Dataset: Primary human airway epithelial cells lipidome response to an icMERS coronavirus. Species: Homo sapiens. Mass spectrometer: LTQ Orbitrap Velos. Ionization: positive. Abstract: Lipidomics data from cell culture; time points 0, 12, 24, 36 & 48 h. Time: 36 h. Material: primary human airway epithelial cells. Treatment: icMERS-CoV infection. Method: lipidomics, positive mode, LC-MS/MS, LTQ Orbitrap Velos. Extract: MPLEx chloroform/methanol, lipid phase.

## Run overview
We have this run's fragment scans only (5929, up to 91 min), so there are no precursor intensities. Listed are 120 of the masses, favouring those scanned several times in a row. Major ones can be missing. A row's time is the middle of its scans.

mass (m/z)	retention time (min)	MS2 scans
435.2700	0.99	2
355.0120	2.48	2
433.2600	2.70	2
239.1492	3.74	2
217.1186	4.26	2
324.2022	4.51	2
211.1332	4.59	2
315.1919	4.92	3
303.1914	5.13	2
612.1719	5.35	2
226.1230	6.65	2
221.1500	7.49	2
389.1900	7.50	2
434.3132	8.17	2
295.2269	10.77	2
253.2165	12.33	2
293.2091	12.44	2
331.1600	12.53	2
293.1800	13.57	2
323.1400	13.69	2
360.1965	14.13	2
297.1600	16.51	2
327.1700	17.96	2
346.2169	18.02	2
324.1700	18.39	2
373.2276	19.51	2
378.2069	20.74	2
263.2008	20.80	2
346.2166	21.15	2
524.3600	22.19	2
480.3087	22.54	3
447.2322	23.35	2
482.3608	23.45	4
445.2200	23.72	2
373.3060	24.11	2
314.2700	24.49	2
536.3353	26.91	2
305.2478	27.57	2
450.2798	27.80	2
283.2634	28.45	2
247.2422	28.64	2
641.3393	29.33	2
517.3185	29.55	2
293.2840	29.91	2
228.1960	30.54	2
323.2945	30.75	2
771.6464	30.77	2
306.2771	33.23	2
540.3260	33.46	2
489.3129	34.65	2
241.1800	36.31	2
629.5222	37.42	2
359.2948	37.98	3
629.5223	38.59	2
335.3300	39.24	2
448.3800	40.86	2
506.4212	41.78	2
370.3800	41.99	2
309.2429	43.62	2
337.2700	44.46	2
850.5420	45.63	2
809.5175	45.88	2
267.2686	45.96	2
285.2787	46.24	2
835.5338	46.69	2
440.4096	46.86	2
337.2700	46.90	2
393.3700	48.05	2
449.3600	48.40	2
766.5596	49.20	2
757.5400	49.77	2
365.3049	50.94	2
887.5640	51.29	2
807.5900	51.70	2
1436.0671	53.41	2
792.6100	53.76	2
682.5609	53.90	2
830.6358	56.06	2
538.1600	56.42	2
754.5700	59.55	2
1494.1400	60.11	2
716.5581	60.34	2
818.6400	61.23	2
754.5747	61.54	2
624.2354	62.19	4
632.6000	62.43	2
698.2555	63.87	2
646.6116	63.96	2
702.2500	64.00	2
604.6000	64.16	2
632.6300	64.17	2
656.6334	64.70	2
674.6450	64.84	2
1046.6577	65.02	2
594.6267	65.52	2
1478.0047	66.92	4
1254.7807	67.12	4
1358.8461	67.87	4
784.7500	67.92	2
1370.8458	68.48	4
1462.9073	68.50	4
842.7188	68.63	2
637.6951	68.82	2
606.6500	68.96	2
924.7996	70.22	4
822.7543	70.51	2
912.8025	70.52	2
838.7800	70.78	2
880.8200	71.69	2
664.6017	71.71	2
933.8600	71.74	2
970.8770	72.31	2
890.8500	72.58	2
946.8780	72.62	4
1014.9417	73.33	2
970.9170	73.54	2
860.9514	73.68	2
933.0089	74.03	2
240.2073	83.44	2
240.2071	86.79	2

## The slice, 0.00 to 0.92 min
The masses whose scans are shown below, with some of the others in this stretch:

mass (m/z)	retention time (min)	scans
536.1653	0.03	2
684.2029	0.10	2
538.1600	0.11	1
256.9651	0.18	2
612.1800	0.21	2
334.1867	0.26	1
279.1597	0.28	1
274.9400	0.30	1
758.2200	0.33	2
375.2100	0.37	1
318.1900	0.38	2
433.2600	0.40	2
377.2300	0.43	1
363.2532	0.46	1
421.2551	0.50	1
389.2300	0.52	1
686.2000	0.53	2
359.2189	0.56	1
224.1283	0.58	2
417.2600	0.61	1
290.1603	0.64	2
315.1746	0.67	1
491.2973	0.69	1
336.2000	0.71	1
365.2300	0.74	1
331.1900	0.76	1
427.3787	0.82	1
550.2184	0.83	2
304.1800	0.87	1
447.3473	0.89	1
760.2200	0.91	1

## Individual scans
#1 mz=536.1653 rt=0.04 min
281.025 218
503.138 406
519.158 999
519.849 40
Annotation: Likely siloxane background ion. This scan alone may not settle the call. (p = 0.93)

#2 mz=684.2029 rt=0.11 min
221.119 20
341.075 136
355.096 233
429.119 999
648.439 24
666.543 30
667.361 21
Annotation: Likely siloxane background ion. This scan alone may not settle the call. (p = 0.93)

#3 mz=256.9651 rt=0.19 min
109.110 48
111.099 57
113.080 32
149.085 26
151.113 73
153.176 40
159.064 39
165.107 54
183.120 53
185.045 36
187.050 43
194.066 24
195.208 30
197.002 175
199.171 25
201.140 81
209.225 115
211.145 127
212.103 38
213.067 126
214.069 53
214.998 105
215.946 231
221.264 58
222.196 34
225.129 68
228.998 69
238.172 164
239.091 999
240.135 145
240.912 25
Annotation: Likely inorganic or metal-containing ion. This scan alone may not settle the call. (p = 0.78)

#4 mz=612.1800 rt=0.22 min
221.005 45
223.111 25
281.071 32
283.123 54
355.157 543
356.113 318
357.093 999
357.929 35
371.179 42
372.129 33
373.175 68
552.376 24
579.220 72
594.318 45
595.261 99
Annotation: Likely siloxane background ion. This scan alone may not settle the call. (p = 0.93)

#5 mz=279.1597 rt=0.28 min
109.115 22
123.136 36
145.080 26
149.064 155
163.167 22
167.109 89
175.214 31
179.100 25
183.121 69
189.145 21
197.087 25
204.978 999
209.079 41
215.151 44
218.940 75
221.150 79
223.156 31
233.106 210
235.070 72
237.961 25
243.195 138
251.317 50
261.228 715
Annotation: Best ion formula, uncertain: C16H23O4+. This scan alone may not settle the call. Some main peaks are unassigned, so the spectrum may be mixed.

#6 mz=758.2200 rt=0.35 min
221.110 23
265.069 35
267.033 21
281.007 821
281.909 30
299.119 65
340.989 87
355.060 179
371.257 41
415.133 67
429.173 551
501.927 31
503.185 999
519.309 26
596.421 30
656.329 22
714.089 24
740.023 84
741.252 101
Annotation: Likely siloxane background ion. This scan alone may not settle the call. (p = 0.93)

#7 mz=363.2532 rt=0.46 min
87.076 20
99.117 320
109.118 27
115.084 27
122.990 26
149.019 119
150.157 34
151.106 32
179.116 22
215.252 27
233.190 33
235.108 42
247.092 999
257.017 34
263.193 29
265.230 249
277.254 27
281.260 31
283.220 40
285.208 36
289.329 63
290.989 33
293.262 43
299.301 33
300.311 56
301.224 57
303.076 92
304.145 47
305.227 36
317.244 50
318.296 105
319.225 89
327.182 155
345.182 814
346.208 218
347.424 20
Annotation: Best ion formula, uncertain: C22H35O4+. Some main peaks are unassigned, so the spectrum may be mixed.

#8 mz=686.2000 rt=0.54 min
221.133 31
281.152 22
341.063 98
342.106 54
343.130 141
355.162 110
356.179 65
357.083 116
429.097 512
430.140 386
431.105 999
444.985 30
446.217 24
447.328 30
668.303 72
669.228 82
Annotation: Likely siloxane background ion. This scan alone may not settle the call. (p = 0.93)

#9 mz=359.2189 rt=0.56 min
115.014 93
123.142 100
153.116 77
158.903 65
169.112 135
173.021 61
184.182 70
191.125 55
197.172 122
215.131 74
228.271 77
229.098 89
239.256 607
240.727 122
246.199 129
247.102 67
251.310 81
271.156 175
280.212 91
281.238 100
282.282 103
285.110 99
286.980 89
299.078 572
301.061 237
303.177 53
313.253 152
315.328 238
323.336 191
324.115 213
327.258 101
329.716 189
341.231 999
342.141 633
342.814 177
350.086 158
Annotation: Best ion formula, uncertain: C20H32NaO4+. Some main peaks are unassigned, so the spectrum may be mixed.

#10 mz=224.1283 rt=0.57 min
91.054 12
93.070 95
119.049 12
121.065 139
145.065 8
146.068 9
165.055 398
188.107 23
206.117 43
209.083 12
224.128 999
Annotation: The ion is C12H18NO3+. (p = 1.00).
Peak formulas, by exact mass:
93.070 = C7H9+
121.065 = C8H9O+
165.055 = C9H9O3+
188.107 = C12H14NO+
206.117 = C12H16NO2+
224.128 = C12H18NO3+ precursor

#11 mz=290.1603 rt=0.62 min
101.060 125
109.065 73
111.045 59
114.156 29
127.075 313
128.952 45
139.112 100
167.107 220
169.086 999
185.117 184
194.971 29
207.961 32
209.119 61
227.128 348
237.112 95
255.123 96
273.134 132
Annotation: The ion is C13H24NO6+. (p = 0.99).
Peak formulas, by exact mass:
101.060 = C5H9O2+
109.065 = C7H9O+
111.045 = C6H7O2+
127.075 = C7H11O2+
139.112 = C9H15O+
167.107 = C10H15O2+
169.086 = C9H13O3+
185.117 = C10H17O3+
209.119 = C12H17O3+
227.128 = C12H19O4+
237.112 = C13H17O4+
255.123 = C13H19O5+
273.134 = C13H21O6+

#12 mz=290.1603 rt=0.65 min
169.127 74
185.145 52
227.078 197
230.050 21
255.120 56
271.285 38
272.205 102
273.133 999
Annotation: Likely formula C13H20O6 ([M+NH4]+, ion C13H24NO6+). This scan alone may not settle the call. (p = 0.86).
Peak formulas, by exact mass:
273.133 = C13H21O6+
Chance of each structure for C13H20O6 [M+NH4]+:
6,8-dioxotridecanedioic acid, O=C(O)CCCCC(=O)CC(=O)CCCCC(=O)O, p=0.04
CCC1CC(=O)OC(C)CC(=O)OC(C)CC(=O)O1, p=0.03
CC(C)(CC(=O)CC(=O)CC(C)(C)C(=O)O)C(=O)O (in silico), p=0.03
not listed, p=0.90

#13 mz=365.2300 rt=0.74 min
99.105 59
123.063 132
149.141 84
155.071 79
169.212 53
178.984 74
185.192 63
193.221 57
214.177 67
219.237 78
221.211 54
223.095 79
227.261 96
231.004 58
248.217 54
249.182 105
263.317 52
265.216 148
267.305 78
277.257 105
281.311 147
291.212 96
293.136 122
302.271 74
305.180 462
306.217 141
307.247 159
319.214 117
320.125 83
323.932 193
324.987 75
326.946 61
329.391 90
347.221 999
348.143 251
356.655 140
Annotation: Neutral losses: H2O to 347.221. Small ions: 155.071 C8H11O3+. No formula scored well. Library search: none.

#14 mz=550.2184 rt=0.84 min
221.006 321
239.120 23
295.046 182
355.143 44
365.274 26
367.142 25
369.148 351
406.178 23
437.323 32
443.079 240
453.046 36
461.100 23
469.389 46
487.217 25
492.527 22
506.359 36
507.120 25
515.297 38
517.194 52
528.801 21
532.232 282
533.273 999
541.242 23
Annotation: Likely siloxane background ion. This scan alone may not settle the call. (p = 0.93)

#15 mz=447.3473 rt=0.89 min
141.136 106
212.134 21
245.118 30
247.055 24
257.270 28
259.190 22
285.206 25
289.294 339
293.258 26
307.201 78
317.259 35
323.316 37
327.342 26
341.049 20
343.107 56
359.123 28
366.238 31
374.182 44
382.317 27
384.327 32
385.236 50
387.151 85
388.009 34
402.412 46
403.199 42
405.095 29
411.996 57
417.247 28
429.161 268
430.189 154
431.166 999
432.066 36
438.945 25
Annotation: Best ion formula, uncertain: C28H47O4+. Some main peaks are unassigned, so the spectrum may be mixed.

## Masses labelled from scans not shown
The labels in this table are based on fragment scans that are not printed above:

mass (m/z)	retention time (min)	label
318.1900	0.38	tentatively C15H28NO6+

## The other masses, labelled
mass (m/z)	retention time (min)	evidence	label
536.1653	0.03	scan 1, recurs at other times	probably a siloxane background ion (perhaps background, or a peak's tail)
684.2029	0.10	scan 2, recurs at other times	probably a siloxane background ion (perhaps background, or a peak's tail)
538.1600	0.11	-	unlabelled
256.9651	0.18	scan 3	probably an inorganic or metal-containing ion
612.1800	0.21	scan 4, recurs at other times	probably a siloxane background ion (perhaps background, or a peak's tail)
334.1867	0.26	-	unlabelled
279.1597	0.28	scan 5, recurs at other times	tentatively C16H23O4+ (the spectrum may be mixed) (perhaps background, or a peak's tail)
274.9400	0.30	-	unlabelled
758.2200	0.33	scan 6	probably a siloxane background ion
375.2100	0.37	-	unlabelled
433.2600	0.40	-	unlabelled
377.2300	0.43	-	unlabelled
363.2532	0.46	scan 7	tentatively C22H35O4+ (the spectrum may be mixed)
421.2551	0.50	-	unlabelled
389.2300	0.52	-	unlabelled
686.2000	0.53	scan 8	probably a siloxane background ion
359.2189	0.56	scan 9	tentatively C20H32NaO4+ (the spectrum may be mixed)
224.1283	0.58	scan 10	C12H18NO3+
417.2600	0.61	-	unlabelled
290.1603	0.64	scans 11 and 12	probably C13H20O6 [M+NH4]+
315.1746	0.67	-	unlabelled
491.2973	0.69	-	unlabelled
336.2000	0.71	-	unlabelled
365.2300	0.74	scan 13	unlabelled
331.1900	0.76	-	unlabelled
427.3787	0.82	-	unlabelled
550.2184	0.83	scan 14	probably a siloxane background ion
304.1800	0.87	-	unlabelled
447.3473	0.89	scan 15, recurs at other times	tentatively C28H47O4+ (the spectrum may be mixed) (perhaps background, or a peak's tail)
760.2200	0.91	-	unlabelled